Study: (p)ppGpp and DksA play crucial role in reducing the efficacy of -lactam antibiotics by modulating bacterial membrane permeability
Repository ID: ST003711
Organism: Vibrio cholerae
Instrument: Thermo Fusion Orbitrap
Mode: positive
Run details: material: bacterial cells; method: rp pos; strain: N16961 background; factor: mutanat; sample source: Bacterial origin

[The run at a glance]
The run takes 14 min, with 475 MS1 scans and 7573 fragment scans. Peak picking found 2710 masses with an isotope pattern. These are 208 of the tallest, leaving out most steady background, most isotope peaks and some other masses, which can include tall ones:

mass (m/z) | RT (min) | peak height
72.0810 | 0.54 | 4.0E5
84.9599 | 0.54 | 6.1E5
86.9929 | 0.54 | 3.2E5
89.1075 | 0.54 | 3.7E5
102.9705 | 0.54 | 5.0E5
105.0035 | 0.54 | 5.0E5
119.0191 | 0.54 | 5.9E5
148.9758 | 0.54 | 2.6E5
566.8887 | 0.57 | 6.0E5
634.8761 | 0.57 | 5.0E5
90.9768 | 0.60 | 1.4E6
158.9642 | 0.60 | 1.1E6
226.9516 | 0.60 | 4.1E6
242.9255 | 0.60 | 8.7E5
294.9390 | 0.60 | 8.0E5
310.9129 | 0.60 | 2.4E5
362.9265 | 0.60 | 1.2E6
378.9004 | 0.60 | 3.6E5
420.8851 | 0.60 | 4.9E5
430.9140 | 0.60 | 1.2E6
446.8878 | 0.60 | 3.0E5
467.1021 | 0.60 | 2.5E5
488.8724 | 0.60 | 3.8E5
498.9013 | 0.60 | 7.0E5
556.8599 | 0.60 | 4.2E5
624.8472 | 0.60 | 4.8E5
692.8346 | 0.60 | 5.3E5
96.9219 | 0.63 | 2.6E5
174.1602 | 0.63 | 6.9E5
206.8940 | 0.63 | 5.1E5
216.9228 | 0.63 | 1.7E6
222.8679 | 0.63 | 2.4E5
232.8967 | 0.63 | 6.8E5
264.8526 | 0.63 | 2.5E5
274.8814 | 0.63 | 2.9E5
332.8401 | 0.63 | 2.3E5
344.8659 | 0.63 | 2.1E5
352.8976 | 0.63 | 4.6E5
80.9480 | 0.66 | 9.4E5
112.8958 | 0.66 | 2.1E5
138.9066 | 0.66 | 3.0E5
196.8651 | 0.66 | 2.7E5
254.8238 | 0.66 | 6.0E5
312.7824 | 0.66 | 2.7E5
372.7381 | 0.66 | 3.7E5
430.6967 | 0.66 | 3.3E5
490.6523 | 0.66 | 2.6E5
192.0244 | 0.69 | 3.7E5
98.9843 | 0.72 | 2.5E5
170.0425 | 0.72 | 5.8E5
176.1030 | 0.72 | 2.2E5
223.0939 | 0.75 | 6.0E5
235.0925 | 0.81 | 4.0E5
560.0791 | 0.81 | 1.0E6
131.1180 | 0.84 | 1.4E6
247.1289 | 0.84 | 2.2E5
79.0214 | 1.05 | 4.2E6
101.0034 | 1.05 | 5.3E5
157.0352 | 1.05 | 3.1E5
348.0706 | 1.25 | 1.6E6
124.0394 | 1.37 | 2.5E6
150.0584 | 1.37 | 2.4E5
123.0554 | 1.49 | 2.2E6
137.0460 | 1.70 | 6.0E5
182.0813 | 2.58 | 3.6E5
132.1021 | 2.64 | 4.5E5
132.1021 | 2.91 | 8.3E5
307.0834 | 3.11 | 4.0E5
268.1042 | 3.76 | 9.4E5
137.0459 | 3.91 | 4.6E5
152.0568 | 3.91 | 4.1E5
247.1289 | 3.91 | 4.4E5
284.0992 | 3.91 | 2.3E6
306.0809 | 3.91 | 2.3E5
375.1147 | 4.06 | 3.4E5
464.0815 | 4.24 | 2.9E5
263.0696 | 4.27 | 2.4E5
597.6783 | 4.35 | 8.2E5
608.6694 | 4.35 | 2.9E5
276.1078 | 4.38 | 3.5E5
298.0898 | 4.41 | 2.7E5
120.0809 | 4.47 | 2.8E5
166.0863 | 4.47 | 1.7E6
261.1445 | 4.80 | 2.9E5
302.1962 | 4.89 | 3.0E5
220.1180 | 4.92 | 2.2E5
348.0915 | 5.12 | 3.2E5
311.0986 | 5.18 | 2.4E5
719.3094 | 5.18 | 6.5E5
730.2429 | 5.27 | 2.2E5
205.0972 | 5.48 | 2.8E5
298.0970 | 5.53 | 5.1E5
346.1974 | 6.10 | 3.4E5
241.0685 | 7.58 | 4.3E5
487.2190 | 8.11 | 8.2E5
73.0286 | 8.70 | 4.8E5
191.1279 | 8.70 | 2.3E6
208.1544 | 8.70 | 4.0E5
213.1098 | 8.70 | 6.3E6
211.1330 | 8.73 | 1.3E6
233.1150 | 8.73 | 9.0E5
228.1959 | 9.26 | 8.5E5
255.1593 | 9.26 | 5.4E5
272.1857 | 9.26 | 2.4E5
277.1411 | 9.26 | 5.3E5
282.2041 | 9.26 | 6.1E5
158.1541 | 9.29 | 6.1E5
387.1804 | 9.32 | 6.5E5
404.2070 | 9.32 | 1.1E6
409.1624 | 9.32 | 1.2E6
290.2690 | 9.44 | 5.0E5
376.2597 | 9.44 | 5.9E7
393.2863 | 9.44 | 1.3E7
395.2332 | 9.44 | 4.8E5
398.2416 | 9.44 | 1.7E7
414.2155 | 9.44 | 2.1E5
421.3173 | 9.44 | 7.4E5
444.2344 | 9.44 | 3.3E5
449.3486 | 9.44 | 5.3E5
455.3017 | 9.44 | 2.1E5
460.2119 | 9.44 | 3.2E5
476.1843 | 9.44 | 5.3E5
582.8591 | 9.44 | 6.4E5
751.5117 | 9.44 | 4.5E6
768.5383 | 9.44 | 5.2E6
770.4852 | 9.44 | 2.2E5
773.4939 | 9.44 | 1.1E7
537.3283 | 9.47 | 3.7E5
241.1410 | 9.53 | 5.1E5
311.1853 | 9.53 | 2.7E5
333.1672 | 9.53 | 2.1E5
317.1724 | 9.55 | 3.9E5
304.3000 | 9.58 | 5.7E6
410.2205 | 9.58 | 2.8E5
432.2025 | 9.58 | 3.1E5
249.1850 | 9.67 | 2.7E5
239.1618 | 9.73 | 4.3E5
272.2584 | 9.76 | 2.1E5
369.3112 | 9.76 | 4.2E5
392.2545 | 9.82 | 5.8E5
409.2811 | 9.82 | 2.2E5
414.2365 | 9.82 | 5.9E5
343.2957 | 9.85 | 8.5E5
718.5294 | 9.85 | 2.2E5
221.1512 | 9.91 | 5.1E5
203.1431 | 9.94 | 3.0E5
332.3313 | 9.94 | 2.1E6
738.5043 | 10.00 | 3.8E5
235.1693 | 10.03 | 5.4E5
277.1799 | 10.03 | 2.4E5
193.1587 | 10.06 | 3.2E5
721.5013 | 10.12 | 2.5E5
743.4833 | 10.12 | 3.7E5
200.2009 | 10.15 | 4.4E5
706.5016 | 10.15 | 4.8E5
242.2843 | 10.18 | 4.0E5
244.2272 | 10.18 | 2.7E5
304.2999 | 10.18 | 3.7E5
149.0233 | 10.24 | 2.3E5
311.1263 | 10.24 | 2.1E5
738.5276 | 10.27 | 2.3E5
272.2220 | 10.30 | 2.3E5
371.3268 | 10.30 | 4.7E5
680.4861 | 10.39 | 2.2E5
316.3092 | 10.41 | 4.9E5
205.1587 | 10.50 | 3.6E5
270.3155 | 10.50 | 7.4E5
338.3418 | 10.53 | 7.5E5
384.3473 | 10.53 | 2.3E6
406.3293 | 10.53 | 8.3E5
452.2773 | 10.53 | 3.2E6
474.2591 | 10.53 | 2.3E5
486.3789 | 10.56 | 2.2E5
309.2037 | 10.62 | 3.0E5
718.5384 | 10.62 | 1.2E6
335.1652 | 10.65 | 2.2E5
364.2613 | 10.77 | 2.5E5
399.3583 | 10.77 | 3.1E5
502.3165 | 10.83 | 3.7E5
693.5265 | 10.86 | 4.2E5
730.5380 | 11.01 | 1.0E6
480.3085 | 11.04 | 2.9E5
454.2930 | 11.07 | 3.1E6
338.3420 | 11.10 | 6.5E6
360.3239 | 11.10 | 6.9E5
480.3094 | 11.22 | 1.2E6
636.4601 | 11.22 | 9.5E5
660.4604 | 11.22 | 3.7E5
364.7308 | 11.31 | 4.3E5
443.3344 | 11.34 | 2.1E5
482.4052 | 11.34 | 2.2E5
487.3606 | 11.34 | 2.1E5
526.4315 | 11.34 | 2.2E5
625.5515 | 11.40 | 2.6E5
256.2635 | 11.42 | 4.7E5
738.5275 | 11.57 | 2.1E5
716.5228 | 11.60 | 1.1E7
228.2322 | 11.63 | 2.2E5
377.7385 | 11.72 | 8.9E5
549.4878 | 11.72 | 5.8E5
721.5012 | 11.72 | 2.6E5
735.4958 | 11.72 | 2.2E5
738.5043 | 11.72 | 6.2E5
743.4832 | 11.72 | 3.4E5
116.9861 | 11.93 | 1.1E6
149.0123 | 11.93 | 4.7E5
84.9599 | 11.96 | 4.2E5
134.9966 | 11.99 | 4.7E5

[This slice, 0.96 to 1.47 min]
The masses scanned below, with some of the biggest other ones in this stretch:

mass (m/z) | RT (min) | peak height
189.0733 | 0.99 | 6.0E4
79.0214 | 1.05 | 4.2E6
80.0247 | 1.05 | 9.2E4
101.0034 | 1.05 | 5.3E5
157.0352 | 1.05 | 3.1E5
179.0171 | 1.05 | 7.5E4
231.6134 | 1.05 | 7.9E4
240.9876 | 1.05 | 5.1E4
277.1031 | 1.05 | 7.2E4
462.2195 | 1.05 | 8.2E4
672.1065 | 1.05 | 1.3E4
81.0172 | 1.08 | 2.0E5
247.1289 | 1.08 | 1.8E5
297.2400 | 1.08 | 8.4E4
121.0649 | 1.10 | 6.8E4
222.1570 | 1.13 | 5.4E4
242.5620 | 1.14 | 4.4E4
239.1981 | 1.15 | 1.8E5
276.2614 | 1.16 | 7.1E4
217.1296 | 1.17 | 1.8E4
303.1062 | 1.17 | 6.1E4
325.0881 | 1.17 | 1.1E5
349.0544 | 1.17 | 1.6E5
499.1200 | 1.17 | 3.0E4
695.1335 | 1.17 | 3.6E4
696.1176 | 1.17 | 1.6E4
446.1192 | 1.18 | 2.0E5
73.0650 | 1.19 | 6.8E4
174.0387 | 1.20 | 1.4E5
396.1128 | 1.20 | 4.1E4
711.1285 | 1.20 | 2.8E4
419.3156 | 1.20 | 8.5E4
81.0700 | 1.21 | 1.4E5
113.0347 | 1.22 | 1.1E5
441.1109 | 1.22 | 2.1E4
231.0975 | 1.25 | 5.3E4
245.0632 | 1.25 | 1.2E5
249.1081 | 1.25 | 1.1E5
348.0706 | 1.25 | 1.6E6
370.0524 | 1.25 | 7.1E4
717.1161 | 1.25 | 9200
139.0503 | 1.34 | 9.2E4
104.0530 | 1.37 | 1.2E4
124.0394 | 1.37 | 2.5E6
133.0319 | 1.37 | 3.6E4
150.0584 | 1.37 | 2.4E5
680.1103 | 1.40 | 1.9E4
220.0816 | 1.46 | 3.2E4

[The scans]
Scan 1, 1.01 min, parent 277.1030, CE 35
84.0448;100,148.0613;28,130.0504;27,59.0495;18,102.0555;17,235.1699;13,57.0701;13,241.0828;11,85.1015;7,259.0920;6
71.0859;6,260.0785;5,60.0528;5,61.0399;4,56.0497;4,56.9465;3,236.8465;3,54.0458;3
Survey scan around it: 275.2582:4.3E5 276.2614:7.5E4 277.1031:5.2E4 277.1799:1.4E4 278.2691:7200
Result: Formula C10H16N2O7, ion [M+H]+. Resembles .gamma.-Glutamyl-L-glutamic Acid (OC(=O)CCC(NC(=O)CCC(N)C(=O)O)C(=O)O) but not peak for peak; possibly an isomer. Belongs to Organic acids and derivatives > Carboxylic acids and derivatives.

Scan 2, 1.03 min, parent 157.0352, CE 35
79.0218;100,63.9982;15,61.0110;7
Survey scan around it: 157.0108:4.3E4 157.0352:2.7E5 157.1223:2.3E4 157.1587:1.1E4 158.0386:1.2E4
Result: The ion is C4H13O2S2+. (p = 0.98)

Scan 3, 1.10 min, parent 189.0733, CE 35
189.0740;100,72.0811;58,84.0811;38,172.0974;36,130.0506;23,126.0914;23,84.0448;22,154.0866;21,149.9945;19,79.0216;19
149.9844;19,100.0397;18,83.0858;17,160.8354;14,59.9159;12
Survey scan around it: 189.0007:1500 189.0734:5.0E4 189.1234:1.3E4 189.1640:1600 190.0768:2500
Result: By mass alone: 130.0506 C5H8NO3+, 84.0811 C5H10N+, 84.0448 C4H6NO+. Often a marker: 84.0811 (lysine or pipecolate immonium), 84.0448 (glutamate or glutamine fragment); isomers are possible. No confident formula. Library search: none.

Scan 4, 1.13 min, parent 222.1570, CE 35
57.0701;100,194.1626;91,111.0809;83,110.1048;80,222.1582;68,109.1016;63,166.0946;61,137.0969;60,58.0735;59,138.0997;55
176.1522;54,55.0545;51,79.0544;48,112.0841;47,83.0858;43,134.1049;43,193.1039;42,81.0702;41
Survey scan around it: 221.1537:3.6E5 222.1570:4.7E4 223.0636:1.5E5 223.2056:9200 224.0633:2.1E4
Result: Losses from the precursor: CO to 194.1626, CH2O2 to 176.1522, C4H8 to 166.0946. The ion is C14H21O2+. What was isolated is the M+1 isotope of that ion.

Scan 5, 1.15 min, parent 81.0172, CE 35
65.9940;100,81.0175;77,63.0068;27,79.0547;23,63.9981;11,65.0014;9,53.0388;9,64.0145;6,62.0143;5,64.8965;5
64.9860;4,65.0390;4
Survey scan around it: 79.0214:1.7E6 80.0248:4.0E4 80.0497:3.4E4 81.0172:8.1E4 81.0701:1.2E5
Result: No confident formula. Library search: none. The spectrum may be mixed.

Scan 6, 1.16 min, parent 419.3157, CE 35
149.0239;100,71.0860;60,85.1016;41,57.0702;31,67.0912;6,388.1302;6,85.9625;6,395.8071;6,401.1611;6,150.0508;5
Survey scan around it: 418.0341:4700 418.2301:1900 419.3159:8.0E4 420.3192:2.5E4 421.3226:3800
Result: Formula candidates: C26H43O4+ 0.82. Top candidate: [M+H]+ of C26H42O4. Under C26H43O4+: assigned ions: 149.0239 C8H5O3+, 71.0860 C5H11+. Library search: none.

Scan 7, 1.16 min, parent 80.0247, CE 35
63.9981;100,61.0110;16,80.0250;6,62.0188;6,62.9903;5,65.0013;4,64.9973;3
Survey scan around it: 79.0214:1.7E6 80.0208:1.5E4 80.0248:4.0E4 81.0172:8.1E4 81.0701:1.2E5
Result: Likely Dimethyl sulfoxide, C[S+](C)[O-] (C2H6OS, [M+H]+). What was isolated is the M+1 isotope of that ion. (p = 0.84) The spectrum may be mixed.

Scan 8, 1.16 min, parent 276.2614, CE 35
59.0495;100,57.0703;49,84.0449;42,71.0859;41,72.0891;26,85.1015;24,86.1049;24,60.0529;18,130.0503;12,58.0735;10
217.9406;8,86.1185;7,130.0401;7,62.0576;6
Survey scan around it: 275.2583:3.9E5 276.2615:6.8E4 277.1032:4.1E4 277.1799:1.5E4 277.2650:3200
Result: Ion C16H35O3+, likely [M+H]+ of C16H34O3; structure open. What was isolated is the M+1 isotope of that ion. (p = 0.92)

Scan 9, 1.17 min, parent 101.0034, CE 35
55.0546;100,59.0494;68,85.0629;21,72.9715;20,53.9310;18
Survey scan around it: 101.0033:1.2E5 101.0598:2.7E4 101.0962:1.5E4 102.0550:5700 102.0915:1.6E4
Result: Losses from the precursor: C2H4 to 72.9715. The ion is C2H6NaOS+. Another ion of the same compound would help confirm this. Some main peaks are unassigned, so the spectrum may be mixed.

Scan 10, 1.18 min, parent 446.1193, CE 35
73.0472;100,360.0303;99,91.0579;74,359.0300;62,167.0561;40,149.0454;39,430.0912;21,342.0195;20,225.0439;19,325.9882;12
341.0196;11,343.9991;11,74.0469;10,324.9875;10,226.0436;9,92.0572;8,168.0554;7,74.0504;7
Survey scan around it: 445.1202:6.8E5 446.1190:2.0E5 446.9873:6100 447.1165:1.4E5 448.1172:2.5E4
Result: Reads as siloxane background ion. (p = 0.95)

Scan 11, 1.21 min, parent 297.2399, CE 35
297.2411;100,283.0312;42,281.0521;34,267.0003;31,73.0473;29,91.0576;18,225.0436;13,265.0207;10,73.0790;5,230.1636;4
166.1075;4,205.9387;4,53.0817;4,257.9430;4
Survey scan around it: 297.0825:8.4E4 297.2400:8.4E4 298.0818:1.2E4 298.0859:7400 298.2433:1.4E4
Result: The ion is C16H34NaO3+. Another ion of the same compound would help confirm this. Some main peaks are unassigned, so the spectrum may be mixed. The spectrum may be mixed.

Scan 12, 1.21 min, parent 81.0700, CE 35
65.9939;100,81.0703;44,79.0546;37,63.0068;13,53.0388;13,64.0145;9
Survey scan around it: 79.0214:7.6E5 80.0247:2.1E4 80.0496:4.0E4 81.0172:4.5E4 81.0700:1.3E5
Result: Losses from the precursor: C2H4 to 53.0388. Tentative composition C6H9+. This scan alone may not settle the call.

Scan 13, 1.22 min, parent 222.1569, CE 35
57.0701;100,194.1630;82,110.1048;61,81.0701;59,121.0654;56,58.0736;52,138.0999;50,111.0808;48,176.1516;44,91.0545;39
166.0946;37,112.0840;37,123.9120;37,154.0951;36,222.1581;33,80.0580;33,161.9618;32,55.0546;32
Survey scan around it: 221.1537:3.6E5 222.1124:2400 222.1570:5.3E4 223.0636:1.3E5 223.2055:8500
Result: Losses from the precursor: CO to 194.1630, CH2O2 to 176.1516, C4H8 to 166.0946, C5H8 to 154.0951. The ion is C14H21O2+. What was isolated is the M+1 isotope of that ion.

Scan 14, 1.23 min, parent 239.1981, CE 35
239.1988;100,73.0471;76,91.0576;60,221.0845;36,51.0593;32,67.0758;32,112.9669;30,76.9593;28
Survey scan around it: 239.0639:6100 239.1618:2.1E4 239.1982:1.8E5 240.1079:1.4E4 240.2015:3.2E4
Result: Reads as siloxane background ion. This scan alone may not settle the call. (p = 0.93)

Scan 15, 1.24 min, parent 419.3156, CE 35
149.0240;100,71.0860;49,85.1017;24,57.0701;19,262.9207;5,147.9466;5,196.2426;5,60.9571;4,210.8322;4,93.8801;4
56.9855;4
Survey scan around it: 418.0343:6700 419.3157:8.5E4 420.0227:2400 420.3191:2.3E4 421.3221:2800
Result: By mass alone: 85.1017 C6H13+, 71.0860 C5H11+, 57.0701 C4H9+. Formula candidates: C26H43O4+ 0.81. Top candidate: [M+H]+ of C26H42O4. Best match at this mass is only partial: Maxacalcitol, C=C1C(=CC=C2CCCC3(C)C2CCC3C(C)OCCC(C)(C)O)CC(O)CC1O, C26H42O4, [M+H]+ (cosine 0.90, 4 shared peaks).

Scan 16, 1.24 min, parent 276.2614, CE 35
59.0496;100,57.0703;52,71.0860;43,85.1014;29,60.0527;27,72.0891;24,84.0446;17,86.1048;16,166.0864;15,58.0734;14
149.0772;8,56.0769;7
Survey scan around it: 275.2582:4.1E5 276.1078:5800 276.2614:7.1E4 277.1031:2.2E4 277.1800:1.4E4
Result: Ion C16H35O3+, likely [M+H]+ of C16H34O3; structure open. What was isolated is the M+1 isotope of that ion. (p = 0.92)

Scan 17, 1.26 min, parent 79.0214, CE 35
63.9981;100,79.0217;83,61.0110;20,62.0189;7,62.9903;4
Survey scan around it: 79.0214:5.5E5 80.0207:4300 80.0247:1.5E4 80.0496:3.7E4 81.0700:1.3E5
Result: Losses from the precursor: H2O to 61.0110. C2H6OS, seen as [M+H]+; assigned to Dimethyl sulfoxide, C[S+](C)[O-]. (p = 0.90).
Possible structures for C2H6OS [M+H]+ (probability):
Dimethyl sulfoxide, C[S+](C)[O-] 90%
other 10%

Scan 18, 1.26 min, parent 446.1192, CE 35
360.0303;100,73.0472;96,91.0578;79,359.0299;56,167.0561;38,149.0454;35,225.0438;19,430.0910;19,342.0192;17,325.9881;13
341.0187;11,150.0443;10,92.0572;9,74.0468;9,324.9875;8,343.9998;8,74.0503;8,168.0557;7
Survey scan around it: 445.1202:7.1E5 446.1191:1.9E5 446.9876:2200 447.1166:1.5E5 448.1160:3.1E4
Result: Reads as siloxane background ion. (p = 0.95)

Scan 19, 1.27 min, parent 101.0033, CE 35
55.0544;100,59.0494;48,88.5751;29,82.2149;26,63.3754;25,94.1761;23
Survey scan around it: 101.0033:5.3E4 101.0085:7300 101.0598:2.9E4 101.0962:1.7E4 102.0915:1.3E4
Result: Comes out with scan 17, and together they fit one molecule, C2H6OS, as [M+H]+ there and [M+Na]+ here. So this ion is probably C2H6NaOS+.

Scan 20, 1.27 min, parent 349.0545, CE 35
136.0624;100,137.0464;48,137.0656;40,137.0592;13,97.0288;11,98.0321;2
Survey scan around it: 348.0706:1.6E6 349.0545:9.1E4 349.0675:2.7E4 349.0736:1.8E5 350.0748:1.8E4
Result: The ion is C10H14N4O8P+. This scan alone may not settle the call. The spectrum may be mixed.

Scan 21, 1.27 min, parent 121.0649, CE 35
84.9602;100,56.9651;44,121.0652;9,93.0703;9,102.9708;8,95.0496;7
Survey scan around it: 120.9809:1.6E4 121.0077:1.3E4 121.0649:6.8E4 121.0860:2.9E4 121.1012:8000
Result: Tentative composition C8H9O+. This spectrum alone may not be enough to confirm it. Some main peaks are unassigned, so the spectrum may be mixed. The spectrum may be mixed.

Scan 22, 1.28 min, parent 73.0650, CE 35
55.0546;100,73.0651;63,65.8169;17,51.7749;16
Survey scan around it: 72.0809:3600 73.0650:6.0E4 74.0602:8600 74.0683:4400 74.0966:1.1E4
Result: Losses from the precursor: H2O to 55.0546. Ion C4H9O+, likely [M+H]+ of C4H8O; structure open. This scan alone may not settle the call. (p = 0.80).
Possible structures for C4H8O [M+H]+ (probability):
2-methylpropanal, CC(C)C=O 19%
Butanone, CCC(C)=O 10%
Butanal, CCCC=O 7%
Cyclobutanol, OC1CCC1 4%
Tetrahydrofuran, C1CCOC1 3%
other 57%

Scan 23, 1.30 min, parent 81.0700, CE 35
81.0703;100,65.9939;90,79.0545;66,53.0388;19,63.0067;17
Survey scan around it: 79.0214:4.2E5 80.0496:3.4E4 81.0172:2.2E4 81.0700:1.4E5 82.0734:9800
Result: Losses from the precursor: C2H4 to 53.0388. Tentative composition C6H9+. This scan alone may not settle the call.

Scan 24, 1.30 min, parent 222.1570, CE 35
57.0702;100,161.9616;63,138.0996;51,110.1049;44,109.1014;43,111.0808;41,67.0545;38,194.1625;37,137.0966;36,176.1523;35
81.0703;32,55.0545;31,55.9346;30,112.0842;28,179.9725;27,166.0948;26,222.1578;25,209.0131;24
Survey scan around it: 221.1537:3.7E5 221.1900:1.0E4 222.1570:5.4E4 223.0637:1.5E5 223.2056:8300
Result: Losses from the precursor: CO to 194.1625, CH2O2 to 176.1523, C4H8 to 166.0948. The ion is C14H21O2+. What was isolated is the M+1 isotope of that ion.

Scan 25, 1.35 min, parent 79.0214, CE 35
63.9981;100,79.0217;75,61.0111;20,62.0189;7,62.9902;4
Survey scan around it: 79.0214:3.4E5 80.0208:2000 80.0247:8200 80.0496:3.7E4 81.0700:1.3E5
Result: Losses from the precursor: H2O to 61.0111. C2H6OS, seen as [M+H]+; assigned to Dimethyl sulfoxide, C[S+](C)[O-]. (p = 0.90).
Possible structures for C2H6OS [M+H]+ (probability):
Dimethyl sulfoxide, C[S+](C)[O-] 90%
other 10%

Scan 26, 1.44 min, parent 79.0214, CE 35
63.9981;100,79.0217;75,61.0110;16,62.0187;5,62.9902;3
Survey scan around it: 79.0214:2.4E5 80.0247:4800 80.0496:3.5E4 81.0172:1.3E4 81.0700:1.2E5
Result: Losses from the precursor: H2O to 61.0110. Likely Dimethyl sulfoxide, C[S+](C)[O-] (C2H6OS, [M+H]+). This scan alone may not settle the call. (p = 0.84).
Possible structures for C2H6OS [M+H]+ (probability):
Dimethyl sulfoxide, C[S+](C)[O-] 84%
other 16%

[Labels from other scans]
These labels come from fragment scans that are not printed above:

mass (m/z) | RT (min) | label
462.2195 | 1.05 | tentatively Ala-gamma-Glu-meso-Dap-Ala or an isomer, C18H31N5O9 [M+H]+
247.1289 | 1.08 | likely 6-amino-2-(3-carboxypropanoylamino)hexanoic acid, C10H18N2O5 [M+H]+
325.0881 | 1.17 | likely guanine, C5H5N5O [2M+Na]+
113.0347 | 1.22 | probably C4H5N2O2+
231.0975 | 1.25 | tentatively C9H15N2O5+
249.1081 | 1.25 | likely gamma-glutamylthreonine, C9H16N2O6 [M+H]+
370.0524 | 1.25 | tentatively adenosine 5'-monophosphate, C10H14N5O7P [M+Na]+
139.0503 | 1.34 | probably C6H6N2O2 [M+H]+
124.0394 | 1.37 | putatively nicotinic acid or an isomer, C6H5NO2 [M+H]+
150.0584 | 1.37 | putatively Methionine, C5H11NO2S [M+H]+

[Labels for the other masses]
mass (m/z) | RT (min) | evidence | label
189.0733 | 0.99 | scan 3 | not assigned
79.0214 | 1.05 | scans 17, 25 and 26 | Dimethyl sulfoxide, C2H6OS [M+H]+, usually a lab contaminant
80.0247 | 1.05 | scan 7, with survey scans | probably an isotope peak of 79.0214
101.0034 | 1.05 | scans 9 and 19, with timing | probably [M+Na]+ of the molecule that gives 79.0214 (Dimethyl sulfoxide), usually a lab contaminant
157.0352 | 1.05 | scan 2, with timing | probably [2M+H]+ of the molecule that gives 79.0214 (Dimethyl sulfoxide), usually a lab contaminant
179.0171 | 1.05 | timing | probably [2M+Na]+ of the molecule that gives 79.0214 (Dimethyl sulfoxide), usually a lab contaminant
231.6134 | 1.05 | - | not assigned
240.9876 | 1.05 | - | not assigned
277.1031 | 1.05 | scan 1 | tentatively .gamma.-Glutamyl-L-glutamic Acid or an isomer, C10H16N2O7 [M+H]+
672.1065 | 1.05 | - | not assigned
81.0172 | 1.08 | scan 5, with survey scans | probably an isotope peak of 79.0214
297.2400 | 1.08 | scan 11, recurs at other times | probably C16H34NaO3+ (the spectrum may be mixed) (perhaps background, or a peak's tail)
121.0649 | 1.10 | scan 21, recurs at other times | tentatively C8H9O+ (the spectrum may be mixed) (perhaps background, or a peak's tail)
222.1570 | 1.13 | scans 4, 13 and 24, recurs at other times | perhaps an isotope peak of C14H21O2+ (perhaps background, or a peak's tail)
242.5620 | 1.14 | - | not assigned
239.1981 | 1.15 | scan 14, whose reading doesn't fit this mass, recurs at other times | not assigned (perhaps background, or a peak's tail)
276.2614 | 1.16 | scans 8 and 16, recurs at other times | perhaps an isotope peak of C16H35O3+ (perhaps background, or a peak's tail)
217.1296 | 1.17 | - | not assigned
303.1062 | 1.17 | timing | probably [2M+H]+ of the molecule that gives 325.0881 (likely guanine)
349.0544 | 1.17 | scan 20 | probably C10H14N4O8P+ (the spectrum may be mixed)
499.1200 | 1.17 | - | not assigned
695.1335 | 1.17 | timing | probably [2M+H]+ of the molecule that gives 370.0524 (tentatively adenosine 5'-monophosphate)
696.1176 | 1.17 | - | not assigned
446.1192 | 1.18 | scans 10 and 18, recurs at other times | probably a siloxane background ion (perhaps background, or a peak's tail)
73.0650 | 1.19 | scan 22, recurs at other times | probably C4H8O [M+H]+ (perhaps background, or a peak's tail)
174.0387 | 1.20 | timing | probably [M+Na]+ of the molecule that gives 325.0881 (likely guanine)
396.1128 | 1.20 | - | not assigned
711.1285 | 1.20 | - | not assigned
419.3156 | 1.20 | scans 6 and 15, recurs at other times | not assigned (perhaps background, or a peak's tail)
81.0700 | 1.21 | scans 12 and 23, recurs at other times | tentatively C6H9+ (perhaps background, or a peak's tail)
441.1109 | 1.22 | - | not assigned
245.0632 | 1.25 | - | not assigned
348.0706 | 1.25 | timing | probably [M+H]+ of the molecule that gives 370.0524 (tentatively adenosine 5'-monophosphate)
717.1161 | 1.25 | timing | probably [2M+Na]+ of the molecule that gives 370.0524 (tentatively adenosine 5'-monophosphate)
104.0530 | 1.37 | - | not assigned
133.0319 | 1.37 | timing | probably [M+H-NH3]+ of the molecule that gives 150.0584 (putatively Methionine)
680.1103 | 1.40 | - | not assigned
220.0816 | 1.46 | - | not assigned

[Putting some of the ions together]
- At 1.05 min, 4 masses probably come from one molecule, Dimethyl sulfoxide (C2H6OS), usually a lab contaminant: 79.0214 [M+H]+, 101.0034 [M+Na]+, 157.0352 [2M+H]+ and 179.0171 [2M+Na]+.
- At 1.17 min, 3 masses probably come from one molecule, likely guanine (C5H5N5O): 325.0881 [2M+Na]+, 174.0387 [M+Na]+ and 303.1062 [2M+H]+.
- At 1.25 min, 4 masses probably come from one molecule, tentatively adenosine 5'-monophosphate (C10H14N5O7P): 370.0524 [M+Na]+, 348.0706 [M+H]+, 695.1335 [2M+H]+ and 717.1161 [2M+Na]+.
- At 1.37 min, 2 masses probably come from one molecule, putatively Methionine (C5H11NO2S): 150.0584 [M+H]+ and 133.0319 [M+H-NH3]+.